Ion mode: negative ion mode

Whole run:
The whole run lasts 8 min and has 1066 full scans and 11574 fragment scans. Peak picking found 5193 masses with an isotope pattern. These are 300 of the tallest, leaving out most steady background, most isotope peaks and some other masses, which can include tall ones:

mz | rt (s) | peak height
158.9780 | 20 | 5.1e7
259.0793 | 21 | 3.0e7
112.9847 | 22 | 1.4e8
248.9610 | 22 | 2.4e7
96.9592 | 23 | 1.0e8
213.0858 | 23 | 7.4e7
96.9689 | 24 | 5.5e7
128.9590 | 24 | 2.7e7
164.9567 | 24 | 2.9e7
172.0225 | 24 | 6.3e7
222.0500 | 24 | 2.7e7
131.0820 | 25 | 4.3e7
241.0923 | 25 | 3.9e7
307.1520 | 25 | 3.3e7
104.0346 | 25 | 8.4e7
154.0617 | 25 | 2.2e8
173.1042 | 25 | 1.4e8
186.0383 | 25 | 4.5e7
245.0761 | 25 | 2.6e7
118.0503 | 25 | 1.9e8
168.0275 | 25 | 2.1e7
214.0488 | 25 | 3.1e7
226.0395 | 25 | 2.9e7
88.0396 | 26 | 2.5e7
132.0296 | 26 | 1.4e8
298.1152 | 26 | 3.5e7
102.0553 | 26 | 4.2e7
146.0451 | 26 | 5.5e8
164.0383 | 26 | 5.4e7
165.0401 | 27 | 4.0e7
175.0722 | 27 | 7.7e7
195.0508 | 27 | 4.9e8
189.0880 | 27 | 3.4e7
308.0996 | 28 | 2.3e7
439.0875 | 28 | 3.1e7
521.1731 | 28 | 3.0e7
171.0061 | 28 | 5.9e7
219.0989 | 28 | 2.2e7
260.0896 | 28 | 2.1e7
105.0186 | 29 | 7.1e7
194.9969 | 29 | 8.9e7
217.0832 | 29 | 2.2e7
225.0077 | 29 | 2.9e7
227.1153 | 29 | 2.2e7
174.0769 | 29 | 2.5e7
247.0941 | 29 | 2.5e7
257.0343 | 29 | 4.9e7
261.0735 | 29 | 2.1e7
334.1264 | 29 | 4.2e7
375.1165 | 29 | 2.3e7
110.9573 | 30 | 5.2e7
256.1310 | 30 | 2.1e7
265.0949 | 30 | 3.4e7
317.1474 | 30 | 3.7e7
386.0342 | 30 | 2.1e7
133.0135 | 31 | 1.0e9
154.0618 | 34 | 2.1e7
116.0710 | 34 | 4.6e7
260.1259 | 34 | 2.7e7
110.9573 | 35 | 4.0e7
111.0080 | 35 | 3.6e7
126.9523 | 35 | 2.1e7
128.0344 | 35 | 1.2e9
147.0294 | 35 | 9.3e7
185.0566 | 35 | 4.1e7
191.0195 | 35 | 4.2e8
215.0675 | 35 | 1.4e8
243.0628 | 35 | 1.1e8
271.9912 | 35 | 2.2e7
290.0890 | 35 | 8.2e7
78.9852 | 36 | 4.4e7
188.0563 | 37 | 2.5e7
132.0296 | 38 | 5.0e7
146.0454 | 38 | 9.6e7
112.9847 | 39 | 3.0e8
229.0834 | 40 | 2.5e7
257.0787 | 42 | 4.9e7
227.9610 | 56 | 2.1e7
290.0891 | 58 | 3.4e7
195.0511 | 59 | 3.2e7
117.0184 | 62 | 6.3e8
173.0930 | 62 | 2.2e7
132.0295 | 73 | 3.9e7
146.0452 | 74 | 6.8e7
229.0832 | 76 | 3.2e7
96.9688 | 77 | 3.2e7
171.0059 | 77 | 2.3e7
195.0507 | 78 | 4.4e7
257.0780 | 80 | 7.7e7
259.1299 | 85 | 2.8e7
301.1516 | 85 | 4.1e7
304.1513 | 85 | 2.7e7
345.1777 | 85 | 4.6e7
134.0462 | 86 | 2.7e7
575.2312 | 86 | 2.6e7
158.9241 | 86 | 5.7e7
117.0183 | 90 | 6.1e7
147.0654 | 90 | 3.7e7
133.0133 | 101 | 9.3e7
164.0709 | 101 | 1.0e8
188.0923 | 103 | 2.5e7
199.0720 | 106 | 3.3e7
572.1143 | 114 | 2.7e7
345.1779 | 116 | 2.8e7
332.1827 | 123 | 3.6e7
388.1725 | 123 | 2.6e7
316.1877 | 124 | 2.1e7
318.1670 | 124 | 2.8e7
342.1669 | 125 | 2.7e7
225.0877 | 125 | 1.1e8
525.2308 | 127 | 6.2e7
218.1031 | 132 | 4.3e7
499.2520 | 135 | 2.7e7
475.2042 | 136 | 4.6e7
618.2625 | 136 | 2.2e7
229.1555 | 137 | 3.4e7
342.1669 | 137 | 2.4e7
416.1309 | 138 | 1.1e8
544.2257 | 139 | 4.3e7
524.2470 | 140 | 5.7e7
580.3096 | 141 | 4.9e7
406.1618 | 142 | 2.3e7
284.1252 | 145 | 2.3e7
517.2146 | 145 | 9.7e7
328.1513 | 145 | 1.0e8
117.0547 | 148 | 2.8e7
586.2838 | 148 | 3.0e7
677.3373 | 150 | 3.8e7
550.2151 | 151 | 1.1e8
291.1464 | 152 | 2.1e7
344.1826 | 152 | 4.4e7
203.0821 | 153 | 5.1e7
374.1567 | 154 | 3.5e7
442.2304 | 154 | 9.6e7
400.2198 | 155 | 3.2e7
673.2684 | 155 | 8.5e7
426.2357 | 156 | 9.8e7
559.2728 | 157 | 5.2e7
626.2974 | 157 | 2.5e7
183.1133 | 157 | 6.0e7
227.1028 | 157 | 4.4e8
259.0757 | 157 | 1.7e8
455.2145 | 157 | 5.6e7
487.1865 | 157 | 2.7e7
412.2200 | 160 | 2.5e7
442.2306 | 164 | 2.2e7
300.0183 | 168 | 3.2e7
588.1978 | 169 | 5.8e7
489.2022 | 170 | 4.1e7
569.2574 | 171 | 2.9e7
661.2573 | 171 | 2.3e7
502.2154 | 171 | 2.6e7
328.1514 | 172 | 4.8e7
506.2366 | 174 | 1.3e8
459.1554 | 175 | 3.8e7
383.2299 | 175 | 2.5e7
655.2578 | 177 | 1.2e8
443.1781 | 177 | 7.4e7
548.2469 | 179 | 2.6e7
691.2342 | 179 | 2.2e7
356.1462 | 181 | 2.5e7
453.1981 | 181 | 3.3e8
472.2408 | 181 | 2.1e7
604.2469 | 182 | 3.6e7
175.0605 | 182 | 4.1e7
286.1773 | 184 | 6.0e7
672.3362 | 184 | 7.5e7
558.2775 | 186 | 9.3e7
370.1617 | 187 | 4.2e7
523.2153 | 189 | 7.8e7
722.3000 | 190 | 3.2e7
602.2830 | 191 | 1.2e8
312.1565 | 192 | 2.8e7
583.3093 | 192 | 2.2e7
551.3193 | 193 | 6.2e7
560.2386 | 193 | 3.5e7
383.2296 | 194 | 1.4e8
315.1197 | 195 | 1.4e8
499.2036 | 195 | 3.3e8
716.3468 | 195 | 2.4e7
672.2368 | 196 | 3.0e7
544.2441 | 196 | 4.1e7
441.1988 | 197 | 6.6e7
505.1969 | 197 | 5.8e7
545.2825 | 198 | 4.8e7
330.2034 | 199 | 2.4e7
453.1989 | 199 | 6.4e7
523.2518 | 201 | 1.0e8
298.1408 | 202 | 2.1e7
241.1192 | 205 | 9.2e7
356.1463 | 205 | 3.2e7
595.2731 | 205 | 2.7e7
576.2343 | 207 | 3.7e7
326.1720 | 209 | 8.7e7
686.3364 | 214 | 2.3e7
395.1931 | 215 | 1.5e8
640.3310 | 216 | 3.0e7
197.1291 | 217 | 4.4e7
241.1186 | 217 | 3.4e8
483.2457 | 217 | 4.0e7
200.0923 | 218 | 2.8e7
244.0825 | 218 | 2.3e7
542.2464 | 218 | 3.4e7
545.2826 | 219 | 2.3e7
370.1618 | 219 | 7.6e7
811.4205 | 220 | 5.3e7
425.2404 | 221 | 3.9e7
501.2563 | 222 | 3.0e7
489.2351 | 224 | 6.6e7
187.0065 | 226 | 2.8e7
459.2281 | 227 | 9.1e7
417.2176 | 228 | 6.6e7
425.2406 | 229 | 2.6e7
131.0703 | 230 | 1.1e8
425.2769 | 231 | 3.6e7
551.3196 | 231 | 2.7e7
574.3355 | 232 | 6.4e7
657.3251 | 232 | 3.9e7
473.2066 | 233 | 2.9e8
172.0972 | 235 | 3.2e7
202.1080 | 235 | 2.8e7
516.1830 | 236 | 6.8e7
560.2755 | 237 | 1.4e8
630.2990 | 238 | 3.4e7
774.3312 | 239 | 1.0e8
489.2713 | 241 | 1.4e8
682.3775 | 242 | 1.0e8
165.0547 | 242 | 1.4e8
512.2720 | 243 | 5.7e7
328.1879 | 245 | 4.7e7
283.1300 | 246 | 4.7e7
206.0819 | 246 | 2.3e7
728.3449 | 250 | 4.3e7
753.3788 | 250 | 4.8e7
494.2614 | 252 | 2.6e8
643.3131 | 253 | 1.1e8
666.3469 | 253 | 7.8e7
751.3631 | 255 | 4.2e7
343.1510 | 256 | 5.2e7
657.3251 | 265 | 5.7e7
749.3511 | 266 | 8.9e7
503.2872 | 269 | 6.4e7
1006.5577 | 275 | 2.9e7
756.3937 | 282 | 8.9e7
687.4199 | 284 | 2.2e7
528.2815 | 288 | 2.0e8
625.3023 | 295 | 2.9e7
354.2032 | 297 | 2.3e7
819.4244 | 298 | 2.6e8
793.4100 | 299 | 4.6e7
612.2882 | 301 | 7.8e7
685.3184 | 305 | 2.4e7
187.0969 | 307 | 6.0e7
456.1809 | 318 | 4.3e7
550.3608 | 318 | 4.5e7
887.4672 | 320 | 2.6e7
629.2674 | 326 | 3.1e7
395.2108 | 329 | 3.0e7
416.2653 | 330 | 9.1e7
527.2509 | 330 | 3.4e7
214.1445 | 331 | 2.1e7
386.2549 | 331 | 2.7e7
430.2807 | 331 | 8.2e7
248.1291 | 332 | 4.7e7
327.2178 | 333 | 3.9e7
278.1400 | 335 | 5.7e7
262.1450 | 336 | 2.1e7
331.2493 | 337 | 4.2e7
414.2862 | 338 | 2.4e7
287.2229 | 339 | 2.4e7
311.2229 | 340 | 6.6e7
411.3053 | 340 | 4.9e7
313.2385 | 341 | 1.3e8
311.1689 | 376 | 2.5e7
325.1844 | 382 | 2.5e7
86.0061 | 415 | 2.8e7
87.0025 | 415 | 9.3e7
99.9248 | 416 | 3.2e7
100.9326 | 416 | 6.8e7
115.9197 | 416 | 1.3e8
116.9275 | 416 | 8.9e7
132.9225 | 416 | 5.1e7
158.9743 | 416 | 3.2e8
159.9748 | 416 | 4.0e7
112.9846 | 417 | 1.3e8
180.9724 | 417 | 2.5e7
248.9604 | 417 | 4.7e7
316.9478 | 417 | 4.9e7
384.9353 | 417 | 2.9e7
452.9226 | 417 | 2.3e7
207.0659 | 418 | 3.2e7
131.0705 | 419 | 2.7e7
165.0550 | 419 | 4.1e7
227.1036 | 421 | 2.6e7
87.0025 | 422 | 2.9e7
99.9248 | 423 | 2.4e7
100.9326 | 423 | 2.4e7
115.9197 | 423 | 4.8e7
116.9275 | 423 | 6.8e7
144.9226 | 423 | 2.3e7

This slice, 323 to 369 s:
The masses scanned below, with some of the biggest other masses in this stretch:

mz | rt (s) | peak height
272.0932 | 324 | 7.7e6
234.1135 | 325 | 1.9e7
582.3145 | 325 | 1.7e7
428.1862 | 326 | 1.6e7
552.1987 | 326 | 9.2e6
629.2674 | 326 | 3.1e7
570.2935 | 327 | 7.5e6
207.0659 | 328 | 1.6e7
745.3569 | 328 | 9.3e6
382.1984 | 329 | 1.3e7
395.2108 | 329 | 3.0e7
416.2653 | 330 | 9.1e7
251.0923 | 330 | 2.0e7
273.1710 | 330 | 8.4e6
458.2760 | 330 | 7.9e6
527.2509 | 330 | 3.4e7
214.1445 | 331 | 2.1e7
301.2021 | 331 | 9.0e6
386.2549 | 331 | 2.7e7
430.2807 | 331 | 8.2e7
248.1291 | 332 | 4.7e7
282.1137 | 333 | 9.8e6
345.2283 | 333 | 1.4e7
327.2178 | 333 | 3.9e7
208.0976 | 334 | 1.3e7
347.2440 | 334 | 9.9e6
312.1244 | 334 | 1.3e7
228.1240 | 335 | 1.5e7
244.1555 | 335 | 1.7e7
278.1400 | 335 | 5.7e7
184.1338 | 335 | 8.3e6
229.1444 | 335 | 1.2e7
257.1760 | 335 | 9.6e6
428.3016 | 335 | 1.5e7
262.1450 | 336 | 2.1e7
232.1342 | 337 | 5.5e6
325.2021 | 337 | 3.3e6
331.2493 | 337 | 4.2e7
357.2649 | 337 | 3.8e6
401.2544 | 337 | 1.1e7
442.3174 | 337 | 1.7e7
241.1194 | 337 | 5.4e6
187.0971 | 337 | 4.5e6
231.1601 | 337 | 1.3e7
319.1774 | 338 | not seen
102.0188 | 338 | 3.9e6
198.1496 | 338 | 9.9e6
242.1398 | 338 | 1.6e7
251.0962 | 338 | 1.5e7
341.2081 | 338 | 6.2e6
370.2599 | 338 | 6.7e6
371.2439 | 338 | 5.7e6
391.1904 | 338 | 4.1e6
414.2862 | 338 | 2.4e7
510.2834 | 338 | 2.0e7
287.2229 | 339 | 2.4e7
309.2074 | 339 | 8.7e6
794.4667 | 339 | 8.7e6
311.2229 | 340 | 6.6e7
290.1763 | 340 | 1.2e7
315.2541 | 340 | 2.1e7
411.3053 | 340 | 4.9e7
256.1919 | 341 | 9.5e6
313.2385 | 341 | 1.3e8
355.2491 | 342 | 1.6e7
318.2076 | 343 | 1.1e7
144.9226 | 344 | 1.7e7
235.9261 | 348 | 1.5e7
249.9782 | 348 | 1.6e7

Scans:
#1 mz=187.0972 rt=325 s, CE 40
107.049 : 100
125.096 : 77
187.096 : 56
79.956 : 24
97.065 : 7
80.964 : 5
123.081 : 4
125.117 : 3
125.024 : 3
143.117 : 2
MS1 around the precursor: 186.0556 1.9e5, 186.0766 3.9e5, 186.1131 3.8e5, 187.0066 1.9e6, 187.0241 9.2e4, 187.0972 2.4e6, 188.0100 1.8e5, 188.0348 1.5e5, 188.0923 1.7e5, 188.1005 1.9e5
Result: Ion C9H15O4-, likely [M-H]- of C9H16O4; structure open. Confidence 0.99. Class: Fatty Acyls.
Candidates for C9H16O4 [M-H]-, with the chance of each: Azelaic acid, O=C(O)CCCCCCCC(=O)O (0.37); 3-ethylheptanedioic acid, CCC(CCCC(=O)O)CC(=O)O (0.12); 3,4-dimethylheptanedioic acid, CC(CCC(=O)O)C(C)CC(=O)O (0.10); not listed (0.41)
Fragment ions: 187.096 precursor; 125.096 C8H13O-; 107.049 C7H7O-; 97.065 C6H9O-

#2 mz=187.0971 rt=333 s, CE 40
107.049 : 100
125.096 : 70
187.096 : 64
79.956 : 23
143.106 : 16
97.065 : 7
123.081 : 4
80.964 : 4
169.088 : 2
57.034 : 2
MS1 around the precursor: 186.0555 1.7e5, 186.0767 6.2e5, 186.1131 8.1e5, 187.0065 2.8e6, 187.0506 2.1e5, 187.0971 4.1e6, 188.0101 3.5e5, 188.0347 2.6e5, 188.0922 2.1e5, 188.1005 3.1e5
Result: Ion formula C9H15O4-; adduct and structure open. Confidence 1.00. Class: Fatty Acyls.
Fragment ions: 187.096 precursor; 143.106 C8H15O2-; 125.096 C8H13O-; 107.049 C7H7O-; 97.065 C6H9O-

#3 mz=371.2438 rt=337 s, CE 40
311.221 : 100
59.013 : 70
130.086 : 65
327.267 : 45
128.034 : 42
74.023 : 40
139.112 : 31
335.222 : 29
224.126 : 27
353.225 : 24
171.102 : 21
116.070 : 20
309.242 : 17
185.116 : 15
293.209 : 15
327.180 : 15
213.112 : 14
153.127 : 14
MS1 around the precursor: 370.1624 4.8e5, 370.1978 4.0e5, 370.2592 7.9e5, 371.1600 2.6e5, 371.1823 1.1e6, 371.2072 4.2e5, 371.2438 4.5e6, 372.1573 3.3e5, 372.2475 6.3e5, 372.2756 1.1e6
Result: Precursor loses 2 H2O to 335.222, C2H4O2 to 311.221. Low-mass fragments fit 128.034 C5H6NO3-, 116.070 C5H10NO2-, 74.023 C2H4NO2-, 59.013 C2H3O2-. Candidate ion formulas, none certain: C21H31N4O2-, score 0.17. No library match.

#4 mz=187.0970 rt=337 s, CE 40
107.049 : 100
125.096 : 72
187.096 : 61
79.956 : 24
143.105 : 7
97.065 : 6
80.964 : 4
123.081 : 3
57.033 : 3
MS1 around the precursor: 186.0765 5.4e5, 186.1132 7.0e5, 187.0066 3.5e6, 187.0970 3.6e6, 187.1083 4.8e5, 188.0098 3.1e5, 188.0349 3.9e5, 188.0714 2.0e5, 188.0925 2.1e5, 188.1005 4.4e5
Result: Ion C9H15O4-, likely [M-H]- of C9H16O4; structure open. Confidence 0.99. Class: Fatty Acyls.
Candidates for C9H16O4 [M-H]-, with the chance of each: Azelaic acid, O=C(O)CCCCCCCC(=O)O (0.37); 3-ethylheptanedioic acid, CCC(CCCC(=O)O)CC(=O)O (0.12); 3,4-dimethylheptanedioic acid, CC(CCC(=O)O)C(C)CC(=O)O (0.10); not listed (0.41)
Fragment ions: 187.096 precursor; 125.096 C8H13O-; 107.049 C7H7O-; 97.065 C6H9O-

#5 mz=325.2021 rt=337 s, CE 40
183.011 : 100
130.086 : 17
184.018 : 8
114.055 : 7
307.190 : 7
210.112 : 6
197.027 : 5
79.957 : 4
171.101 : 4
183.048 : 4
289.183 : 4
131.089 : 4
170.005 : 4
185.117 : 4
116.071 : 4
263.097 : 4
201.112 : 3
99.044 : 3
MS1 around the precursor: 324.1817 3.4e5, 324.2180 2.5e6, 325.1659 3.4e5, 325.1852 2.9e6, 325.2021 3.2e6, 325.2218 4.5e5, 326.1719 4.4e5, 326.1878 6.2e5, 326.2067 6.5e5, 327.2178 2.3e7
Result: Ion formula probably C18H29O5-. The spectrum may be mixed.

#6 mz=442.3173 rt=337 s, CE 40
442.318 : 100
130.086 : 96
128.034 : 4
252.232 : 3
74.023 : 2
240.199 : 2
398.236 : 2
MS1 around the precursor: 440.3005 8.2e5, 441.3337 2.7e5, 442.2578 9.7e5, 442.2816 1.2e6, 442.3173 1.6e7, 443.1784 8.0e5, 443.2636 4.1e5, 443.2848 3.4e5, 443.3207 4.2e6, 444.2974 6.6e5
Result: Ion formula probably C24H44NO6-. Confidence 0.54. Class: Carboxylic acids and derivatives.
Fragment ions: 442.318 precursor; 130.086 C6H12NO2-; 128.034 C5H6NO3-

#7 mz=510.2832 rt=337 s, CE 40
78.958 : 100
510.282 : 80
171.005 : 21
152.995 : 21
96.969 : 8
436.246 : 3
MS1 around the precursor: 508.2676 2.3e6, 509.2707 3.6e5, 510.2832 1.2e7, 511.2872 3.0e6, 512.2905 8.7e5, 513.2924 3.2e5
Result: Ion C23H45NO9P-, likely [M-H]- of C23H46NO9P; structure open. Confidence 0.97.
Candidates for C23H46NO9P [M-H]-, with the chance of each: CCCCCCCCCCCCCCCCC(=O)NC(COP(=O)(O)OCC(O)CO)C(=O)O (in silico) (0.12); 1-(2-methoxy-6Z-hexadecenyl)-glycero-3-phosphoserine, CCCCCCCCCC=CCCCC(COCC(O)COP(=O)(O)OCC(N)C(=O)O)OC (0.05); not listed (0.83)
Fragment ions: 510.282 precursor; 171.005 C3H8O6P-; 152.995 C3H6O5P-; 96.969 H2O4P-; 78.958 O3P-

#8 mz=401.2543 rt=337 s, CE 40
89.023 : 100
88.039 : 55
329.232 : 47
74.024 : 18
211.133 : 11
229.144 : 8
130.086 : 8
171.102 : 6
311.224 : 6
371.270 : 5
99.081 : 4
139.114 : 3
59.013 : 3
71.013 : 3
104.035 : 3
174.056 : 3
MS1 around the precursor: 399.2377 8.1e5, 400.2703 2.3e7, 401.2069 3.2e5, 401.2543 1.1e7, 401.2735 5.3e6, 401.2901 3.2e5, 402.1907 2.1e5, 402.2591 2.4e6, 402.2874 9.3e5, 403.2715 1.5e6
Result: Ion formula C21H37O7-; adduct and structure open. This ion alone may not settle the call. Confidence 0.96.
Fragment ions: 329.232 C18H33O5-; 229.144 C12H21O4-; 211.133 C12H19O3-; 171.102 C9H15O3-; 89.023 C3H5O3-

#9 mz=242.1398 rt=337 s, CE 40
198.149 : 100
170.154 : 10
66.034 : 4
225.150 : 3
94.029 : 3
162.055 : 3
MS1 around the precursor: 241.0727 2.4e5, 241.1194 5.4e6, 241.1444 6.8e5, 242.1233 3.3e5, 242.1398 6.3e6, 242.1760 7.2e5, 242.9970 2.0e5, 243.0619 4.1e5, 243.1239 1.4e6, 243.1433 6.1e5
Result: Ion C12H20NO4-, likely [M-H]- of C12H21NO4; structure open. Confidence 0.97. Class: Carboxylic acids and derivatives.
Fragment ions: 198.149 C11H20NO2-; 170.154 C10H20NO-; 66.034 C4H4N-

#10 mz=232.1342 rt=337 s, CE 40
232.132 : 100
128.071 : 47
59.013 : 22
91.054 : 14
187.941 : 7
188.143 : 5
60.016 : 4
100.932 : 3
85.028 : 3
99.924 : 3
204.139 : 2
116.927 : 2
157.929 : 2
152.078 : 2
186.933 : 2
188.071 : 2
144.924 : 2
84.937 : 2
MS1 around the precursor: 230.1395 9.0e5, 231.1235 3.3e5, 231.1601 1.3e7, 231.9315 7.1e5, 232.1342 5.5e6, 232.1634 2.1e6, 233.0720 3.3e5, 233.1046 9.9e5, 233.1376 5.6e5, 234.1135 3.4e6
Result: Ion C14H18NO2-, likely [M-H]- of C14H19NO2; structure open. Confidence 0.91.
Candidates for C14H19NO2 [M-H]-, with the chance of each: 3-methyl-2-oxo-N-(2-phenylethyl)pentanamide, CCC(C)C(=O)C(=O)NCCc1ccccc1 (0.10); not listed (0.90)
Fragment ions: 232.132 precursor; 204.139 C13H18NO-; 188.143 C13H18N-; 128.071 C6H10NO2-; 91.054 C7H7-; 85.028 C4H5O2-; 59.013 C2H3O2-

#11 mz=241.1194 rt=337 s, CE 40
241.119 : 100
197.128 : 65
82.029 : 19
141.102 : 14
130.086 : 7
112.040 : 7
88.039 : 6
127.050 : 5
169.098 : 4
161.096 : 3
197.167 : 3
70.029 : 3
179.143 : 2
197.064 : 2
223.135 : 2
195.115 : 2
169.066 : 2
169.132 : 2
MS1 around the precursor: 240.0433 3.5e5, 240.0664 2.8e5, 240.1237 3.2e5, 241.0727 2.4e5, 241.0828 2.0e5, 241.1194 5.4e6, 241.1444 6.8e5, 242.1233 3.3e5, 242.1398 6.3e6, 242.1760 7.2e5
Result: Ion C11H17N2O4-, likely [M-H]- of C11H18N2O4; structure open. Confidence 0.97. Class: Carboxylic acids and derivatives.
Candidates for C11H18N2O4 [M-H]-, with the chance of each: Pyroglutamylleucine, CC(C)CC(NC(=O)C1CCC(=O)N1)C(=O)O (0.41); PyroglutamylIsoleucine, CCC(C)C(NC(=O)C1CCC(=O)N1)C(=O)O (0.28); 2-[(5-oxopyrrolidine-2-carbonyl)amino]hexanoic acid, CCCCC(NC(=O)C1CCC(=O)N1)C(=O)O (0.05); not listed (0.26)
Fragment ions: 241.119 precursor; 197.128 C10H17N2O2-; 169.098 C8H13N2O2-; 141.102 C7H13N2O-; 130.086 C6H12NO2-; 127.050 C5H7N2O2-; 112.040 C5H6NO2-; 88.039 C3H6NO2-; 82.029 C4H4NO-; 70.029 C3H4NO-

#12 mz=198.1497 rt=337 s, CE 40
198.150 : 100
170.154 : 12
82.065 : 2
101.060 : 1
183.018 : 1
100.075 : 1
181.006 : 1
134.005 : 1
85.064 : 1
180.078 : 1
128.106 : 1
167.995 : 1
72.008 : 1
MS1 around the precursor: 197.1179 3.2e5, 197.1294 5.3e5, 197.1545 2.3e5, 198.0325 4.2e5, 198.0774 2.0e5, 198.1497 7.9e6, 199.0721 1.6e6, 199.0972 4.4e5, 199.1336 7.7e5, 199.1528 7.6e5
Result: Appears at about the same time as scan 9, whose fragments include this mass, so it may be a piece broken off in the ion source. From this scan alone: Ion formula probably C11H20NO2-. Confidence 0.79.
Fragment ions: 198.150 precursor; 170.154 C10H20NO-; 128.106 C7H14NO-; 101.060 C5H9O2-; 100.075 C5H10NO-; 85.064 C5H9O-; 82.065 C5H8N-; 72.008 C2H2NO2-

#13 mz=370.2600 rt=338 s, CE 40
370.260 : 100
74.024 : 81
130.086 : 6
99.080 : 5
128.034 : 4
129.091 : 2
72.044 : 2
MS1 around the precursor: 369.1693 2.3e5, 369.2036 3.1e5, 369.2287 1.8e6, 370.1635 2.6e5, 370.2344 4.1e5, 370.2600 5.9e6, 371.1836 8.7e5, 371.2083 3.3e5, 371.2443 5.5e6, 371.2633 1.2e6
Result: Ion formula probably C20H36NO5-. Confidence 0.79.
Fragment ions: 370.260 precursor; 130.086 C6H12NO2-; 128.034 C5H6NO3-; 99.080 C6H11O-; 74.024 C2H4NO2-

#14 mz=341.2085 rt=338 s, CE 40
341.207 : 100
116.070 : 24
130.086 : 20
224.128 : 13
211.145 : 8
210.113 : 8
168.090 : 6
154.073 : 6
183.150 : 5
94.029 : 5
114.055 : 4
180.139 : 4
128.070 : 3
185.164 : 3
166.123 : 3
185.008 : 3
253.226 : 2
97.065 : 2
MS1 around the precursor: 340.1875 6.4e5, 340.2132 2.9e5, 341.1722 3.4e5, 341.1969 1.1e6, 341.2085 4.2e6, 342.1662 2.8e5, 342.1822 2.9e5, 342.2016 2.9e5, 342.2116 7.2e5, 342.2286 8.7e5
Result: Low-mass fragments fit 116.070 C5H10NO2-, 114.055 C5H8NO2-. Candidate ion formulas, none certain: C17H29N2O5-, score 0.45. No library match.

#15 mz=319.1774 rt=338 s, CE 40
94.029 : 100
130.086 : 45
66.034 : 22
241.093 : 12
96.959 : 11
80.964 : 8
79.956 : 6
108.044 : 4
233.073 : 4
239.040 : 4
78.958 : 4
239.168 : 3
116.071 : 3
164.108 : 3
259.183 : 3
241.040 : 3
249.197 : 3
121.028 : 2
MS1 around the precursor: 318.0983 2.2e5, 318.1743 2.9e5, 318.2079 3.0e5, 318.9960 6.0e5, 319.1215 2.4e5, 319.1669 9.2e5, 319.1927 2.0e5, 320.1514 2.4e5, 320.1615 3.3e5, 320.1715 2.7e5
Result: Ion formula probably C16H23N4O3-. Confidence 0.61.
Fragment ions: 130.086 C6H12NO2-; 94.029 C5H4NO-; 66.034 C4H4N-

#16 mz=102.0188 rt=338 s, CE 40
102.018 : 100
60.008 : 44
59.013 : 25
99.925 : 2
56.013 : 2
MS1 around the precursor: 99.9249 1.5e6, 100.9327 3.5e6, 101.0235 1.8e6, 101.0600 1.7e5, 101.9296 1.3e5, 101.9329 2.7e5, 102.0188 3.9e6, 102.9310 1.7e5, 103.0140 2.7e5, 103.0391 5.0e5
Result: Ion formula probably C3H4NO3-. Confidence 0.83.
Fragment ions: 102.018 precursor; 60.008 CH2NO2-; 59.013 C2H3O2-; 56.013 C2H2NO-

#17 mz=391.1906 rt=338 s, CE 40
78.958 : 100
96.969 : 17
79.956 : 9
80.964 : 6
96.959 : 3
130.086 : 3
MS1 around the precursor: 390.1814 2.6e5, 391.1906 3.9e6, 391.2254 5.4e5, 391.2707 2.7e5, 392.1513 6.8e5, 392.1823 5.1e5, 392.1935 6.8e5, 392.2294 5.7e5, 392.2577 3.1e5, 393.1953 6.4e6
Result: Ion formula probably C18H32O7P-. Confidence 0.67.
Fragment ions: 96.969 H2O4P-; 78.958 O3P-

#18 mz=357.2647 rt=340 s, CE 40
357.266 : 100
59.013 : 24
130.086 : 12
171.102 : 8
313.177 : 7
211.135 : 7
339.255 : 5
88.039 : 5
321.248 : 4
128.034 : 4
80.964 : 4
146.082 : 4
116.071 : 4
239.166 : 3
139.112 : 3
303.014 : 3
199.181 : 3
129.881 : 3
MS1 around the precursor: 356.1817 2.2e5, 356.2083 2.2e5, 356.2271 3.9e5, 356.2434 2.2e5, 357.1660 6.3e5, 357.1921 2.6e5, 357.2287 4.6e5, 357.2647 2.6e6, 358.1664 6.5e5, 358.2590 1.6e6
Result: Low-mass fragments fit 128.034 C5H6NO3-, 116.071 C5H10NO2-, 88.039 C3H6NO2-, 59.013 C2H3O2-. Formula: undetermined. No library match.

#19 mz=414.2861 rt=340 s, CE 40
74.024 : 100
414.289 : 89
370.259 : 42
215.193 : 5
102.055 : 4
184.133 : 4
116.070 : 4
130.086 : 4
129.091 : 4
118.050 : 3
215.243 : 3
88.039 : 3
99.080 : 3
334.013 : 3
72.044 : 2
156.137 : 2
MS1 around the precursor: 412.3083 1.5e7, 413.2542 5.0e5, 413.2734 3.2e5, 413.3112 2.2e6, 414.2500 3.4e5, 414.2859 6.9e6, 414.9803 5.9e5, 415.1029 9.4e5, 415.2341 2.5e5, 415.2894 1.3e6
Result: Candidate ion formulas, none certain: C22H40NO6-, score 0.82. If right, neutral C22H41NO6, [M-H]-. Assuming C22H40NO6-: fragment formulas: 370.259 C20H36NO5-, 184.133 C10H18NO2-, 102.055 C4H8NO2-, 74.024 C2H4NO2-. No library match.

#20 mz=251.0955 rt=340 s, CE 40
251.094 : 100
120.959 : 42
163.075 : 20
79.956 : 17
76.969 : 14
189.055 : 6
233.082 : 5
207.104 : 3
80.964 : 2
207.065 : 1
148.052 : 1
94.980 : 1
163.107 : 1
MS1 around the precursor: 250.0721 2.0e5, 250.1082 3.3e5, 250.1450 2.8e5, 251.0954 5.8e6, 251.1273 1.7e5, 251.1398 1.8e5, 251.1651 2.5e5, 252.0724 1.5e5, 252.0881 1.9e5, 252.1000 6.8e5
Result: Ion C10H19O5S-, likely [M-H]- of C10H20O5S; structure open. Confidence 0.95. Class: Organic sulfonic acids and derivatives.
Candidates for C10H20O5S [M-H]-, with the chance of each: 2-octoxy-2-oxoethanesulfonic acid, CCCCCCCCOC(=O)CS(=O)(=O)O (0.47); 2-(6-methylheptoxy)-2-oxoethanesulfonic acid, CC(C)CCCCCOC(=O)CS(=O)(=O)O (0.06); CCCCC(CC)COC(=O)CS(=O)(=O)O (in silico) (0.05); not listed (0.42)
Fragment ions: 251.094 precursor; 233.082 C10H17O4S-; 207.104 C9H19O3S-; 163.075 C10H11O2-; 120.959 C2HO4S-; 80.964 HO3S-; 76.969 CHO2S-

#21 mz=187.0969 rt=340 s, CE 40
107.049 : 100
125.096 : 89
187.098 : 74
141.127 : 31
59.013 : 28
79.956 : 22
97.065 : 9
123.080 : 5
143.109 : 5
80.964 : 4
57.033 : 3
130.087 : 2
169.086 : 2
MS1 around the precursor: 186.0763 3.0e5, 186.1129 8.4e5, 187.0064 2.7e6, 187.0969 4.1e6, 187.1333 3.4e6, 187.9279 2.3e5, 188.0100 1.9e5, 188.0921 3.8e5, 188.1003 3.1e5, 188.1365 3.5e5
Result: Ion C9H15O4-, likely [M-H]- of C9H16O4; structure open. Confidence 0.98. Class: Fatty Acyls.
Candidates for C9H16O4 [M-H]-, with the chance of each: Azelaic acid, O=C(O)CCCCCCCC(=O)O (0.36); 3-ethylheptanedioic acid, CCC(CCCC(=O)O)CC(=O)O (0.12); 3,4-dimethylheptanedioic acid, CC(CCC(=O)O)C(C)CC(=O)O (0.10); not listed (0.42)
Fragment ions: 187.098 precursor; 125.096 C8H13O-; 123.080 C8H11O-; 107.049 C7H7O-; 97.065 C6H9O-; 59.013 C2H3O2-

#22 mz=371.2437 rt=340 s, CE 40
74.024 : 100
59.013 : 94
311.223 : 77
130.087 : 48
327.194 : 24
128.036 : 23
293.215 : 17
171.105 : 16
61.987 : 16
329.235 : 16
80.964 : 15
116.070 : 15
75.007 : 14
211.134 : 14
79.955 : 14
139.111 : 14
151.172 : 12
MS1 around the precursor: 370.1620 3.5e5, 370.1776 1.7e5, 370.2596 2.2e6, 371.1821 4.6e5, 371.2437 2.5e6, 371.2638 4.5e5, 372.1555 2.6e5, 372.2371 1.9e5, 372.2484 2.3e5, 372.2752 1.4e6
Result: Ion formula probably C20H35O6-. This scan alone may not settle the call.

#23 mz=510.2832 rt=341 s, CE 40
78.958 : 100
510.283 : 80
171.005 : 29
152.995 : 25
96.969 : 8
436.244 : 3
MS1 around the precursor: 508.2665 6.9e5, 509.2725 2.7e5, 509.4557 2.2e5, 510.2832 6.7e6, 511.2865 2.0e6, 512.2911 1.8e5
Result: Ion C23H45NO9P-, likely [M-H]- of C23H46NO9P; structure open. Confidence 0.97.
Candidates for C23H46NO9P [M-H]-, with the chance of each: CCCCCCCCCCCCCCCCC(=O)NC(COP(=O)(O)OCC(O)CO)C(=O)O (in silico) (0.12); 1-(2-methoxy-6Z-hexadecenyl)-glycero-3-phosphoserine, CCCCCCCCCC=CCCCC(COCC(O)COP(=O)(O)OCC(N)C(=O)O)OC (0.05); not listed (0.83)
Fragment ions: 510.283 precursor; 171.005 C3H8O6P-; 152.995 C3H6O5P-; 96.969 H2O4P-; 78.958 O3P-

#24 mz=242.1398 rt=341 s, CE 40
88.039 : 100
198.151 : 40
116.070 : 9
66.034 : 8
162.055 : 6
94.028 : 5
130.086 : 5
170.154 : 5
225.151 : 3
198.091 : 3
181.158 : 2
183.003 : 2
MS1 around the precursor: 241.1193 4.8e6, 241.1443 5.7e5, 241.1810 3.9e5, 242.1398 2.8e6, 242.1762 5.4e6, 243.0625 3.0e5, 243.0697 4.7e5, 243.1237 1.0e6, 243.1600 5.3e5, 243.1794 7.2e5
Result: Ion C12H20NO4-, likely [M-H]- of C12H21NO4; structure open. Confidence 0.73. The spectrum may be mixed.
Fragment ions: 170.154 C10H20NO-; 162.055 C9H8NO2-; 130.086 C6H12NO2-; 116.070 C5H10NO2-; 94.028 C5H4NO-; 88.039 C3H6NO2-; 66.034 C4H4N-

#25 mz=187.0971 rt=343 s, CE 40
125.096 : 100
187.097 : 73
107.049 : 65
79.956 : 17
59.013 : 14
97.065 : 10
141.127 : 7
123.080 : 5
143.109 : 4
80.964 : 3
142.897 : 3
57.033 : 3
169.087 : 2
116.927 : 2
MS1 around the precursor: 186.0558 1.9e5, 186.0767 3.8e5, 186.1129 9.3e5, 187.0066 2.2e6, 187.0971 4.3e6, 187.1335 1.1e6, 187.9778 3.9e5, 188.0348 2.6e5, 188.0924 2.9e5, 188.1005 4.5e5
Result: Ion C9H15O4-, likely [M-H]- of C9H16O4; structure open. Confidence 0.99. Class: Fatty Acyls.
Candidates for C9H16O4 [M-H]-, with the chance of each: Azelaic acid, O=C(O)CCCCCCCC(=O)O (0.37); 3-ethylheptanedioic acid, CCC(CCCC(=O)O)CC(=O)O (0.12); 3,4-dimethylheptanedioic acid, CC(CCC(=O)O)C(C)CC(=O)O (0.10); not listed (0.41)
Fragment ions: 187.097 precursor; 125.096 C8H13O-; 123.080 C8H11O-; 107.049 C7H7O-; 97.065 C6H9O-; 59.013 C2H3O2-

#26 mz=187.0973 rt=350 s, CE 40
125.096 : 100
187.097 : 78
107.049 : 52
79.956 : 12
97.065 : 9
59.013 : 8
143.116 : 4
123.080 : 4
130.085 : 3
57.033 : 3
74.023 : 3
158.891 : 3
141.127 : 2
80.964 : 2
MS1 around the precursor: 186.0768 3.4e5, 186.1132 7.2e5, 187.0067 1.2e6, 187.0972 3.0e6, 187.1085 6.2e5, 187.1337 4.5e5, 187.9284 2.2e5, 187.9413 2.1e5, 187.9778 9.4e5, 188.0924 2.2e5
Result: Ion C9H15O4-, likely [M-H]- of C9H16O4; structure open. Confidence 0.99. Class: Fatty Acyls.
Candidates for C9H16O4 [M-H]-, with the chance of each: Azelaic acid, O=C(O)CCCCCCCC(=O)O (0.37); 3-ethylheptanedioic acid, CCC(CCCC(=O)O)CC(=O)O (0.12); 3,4-dimethylheptanedioic acid, CC(CCC(=O)O)C(C)CC(=O)O (0.10); not listed (0.41)
Fragment ions: 187.097 precursor; 125.096 C8H13O-; 107.049 C7H7O-; 97.065 C6H9O-; 59.013 C2H3O2-

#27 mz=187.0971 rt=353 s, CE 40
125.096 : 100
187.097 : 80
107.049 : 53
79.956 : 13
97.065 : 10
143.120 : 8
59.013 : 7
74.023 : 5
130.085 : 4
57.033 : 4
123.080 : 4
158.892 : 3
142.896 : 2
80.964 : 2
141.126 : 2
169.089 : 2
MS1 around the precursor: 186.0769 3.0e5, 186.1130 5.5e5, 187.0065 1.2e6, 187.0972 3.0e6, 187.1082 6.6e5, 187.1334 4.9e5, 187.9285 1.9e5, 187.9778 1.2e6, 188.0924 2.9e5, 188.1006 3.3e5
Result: Ion C9H15O4-, likely [M-H]- of C9H16O4; structure open. Confidence 0.99. Class: Fatty Acyls.
Candidates for C9H16O4 [M-H]-, with the chance of each: Azelaic acid, O=C(O)CCCCCCCC(=O)O (0.37); 3-ethylheptanedioic acid, CCC(CCCC(=O)O)CC(=O)O (0.12); 3,4-dimethylheptanedioic acid, CC(CCC(=O)O)C(C)CC(=O)O (0.10); not listed (0.41)
Fragment ions: 187.097 precursor; 125.096 C8H13O-; 107.049 C7H7O-; 97.065 C6H9O-; 59.013 C2H3O2-; 57.033 C3H5O-

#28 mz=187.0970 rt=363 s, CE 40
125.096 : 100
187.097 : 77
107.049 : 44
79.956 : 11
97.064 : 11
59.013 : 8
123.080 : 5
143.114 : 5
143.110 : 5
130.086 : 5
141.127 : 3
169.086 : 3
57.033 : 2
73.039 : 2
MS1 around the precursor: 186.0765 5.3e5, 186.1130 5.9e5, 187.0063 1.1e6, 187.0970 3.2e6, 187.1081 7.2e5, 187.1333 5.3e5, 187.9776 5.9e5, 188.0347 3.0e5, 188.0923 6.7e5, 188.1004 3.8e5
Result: Ion C9H15O4-, likely [M-H]- of C9H16O4; structure open. Confidence 0.99. Class: Fatty Acyls.
Candidates for C9H16O4 [M-H]-, with the chance of each: Azelaic acid, O=C(O)CCCCCCCC(=O)O (0.37); 3-ethylheptanedioic acid, CCC(CCCC(=O)O)CC(=O)O (0.12); 3,4-dimethylheptanedioic acid, CC(CCC(=O)O)C(C)CC(=O)O (0.10); not listed (0.41)
Fragment ions: 187.097 precursor; 125.096 C8H13O-; 123.080 C8H11O-; 107.049 C7H7O-; 97.064 C6H9O-; 59.013 C2H3O2-

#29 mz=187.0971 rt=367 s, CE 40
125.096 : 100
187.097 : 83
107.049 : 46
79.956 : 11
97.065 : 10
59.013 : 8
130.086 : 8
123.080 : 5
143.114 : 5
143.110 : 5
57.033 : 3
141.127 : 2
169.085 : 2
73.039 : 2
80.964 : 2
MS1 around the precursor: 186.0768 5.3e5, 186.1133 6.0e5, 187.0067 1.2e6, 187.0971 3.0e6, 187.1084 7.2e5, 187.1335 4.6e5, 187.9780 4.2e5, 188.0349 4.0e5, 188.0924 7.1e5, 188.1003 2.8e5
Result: Ion C9H15O4-, likely [M-H]- of C9H16O4; structure open. Confidence 0.99. Class: Fatty Acyls.
Candidates for C9H16O4 [M-H]-, with the chance of each: Azelaic acid, O=C(O)CCCCCCCC(=O)O (0.37); 3-ethylheptanedioic acid, CCC(CCCC(=O)O)CC(=O)O (0.12); 3,4-dimethylheptanedioic acid, CC(CCC(=O)O)C(C)CC(=O)O (0.10); not listed (0.41)
Fragment ions: 187.097 precursor; 125.096 C8H13O-; 123.080 C8H11O-; 107.049 C7H7O-; 97.065 C6H9O-; 59.013 C2H3O2-

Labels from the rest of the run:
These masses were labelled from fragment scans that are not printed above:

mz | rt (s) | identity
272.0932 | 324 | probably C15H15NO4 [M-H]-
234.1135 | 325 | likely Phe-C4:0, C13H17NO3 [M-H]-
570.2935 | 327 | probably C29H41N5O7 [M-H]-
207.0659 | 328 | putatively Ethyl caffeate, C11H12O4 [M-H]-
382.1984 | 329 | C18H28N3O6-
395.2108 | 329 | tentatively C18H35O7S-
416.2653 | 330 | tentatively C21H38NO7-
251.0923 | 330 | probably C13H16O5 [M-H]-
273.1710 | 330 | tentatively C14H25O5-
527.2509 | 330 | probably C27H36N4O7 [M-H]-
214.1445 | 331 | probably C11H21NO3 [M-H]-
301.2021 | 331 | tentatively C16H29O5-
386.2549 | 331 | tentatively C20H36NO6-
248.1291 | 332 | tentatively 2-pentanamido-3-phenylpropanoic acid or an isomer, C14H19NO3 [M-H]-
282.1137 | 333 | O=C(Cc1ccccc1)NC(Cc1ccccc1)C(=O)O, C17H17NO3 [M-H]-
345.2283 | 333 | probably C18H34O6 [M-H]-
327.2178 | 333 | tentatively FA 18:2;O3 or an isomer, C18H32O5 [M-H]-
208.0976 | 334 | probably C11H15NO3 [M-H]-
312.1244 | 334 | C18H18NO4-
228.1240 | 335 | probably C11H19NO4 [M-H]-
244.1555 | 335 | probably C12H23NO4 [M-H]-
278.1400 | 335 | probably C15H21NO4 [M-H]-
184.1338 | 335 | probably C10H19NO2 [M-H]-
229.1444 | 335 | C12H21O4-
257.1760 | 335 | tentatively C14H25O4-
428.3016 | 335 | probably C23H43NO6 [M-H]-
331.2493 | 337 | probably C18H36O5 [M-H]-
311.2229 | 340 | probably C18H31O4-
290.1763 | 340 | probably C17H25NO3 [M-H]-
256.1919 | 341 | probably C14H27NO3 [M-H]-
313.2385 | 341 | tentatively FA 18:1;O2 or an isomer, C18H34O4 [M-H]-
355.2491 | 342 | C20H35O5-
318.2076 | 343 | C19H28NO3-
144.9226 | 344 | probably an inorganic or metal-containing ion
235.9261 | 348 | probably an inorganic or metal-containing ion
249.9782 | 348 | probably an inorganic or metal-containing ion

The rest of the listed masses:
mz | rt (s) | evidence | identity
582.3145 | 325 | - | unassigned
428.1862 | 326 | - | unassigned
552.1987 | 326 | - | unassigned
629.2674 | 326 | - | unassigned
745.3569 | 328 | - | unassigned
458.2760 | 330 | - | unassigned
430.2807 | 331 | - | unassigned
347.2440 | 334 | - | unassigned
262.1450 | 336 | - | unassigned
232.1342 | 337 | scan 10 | probably C14H19NO2 [M-H]-
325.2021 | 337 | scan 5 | tentatively C18H29O5- (the spectrum may be mixed)
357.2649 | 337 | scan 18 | unassigned
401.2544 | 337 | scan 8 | probably C21H37O7-
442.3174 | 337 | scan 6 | tentatively C24H44NO6-
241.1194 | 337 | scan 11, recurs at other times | probably C11H18N2O4 [M-H]- (perhaps background, or a peak's tail)
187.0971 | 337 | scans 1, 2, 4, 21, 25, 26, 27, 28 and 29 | probably C9H16O4 [M-H]-
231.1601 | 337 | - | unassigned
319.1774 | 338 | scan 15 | tentatively C16H23N4O3- (not in the survey scan, so doubtful)
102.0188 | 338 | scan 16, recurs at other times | tentatively C3H4NO3- (perhaps background, or a peak's tail)
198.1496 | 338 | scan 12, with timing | C11H20NO2-, probably an in-source fragment of the molecule that gives 242.1398 (C12H21NO4)
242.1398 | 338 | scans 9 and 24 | probably C12H21NO4 [M-H]-
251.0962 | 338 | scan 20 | probably C10H20O5S [M-H]-
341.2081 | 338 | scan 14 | unassigned
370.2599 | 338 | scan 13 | tentatively C20H36NO5-
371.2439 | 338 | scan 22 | tentatively C20H35O6-
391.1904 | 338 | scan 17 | tentatively C18H32O7P-
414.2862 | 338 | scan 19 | unassigned
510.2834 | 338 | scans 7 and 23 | probably C23H46NO9P [M-H]-
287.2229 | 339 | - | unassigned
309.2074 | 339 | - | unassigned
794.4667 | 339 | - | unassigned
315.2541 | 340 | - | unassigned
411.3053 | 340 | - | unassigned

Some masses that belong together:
- At 338 s, 2 masses probably come from one molecule, C12H21NO4: 242.1398 [M-H]- and 198.1496 fragment.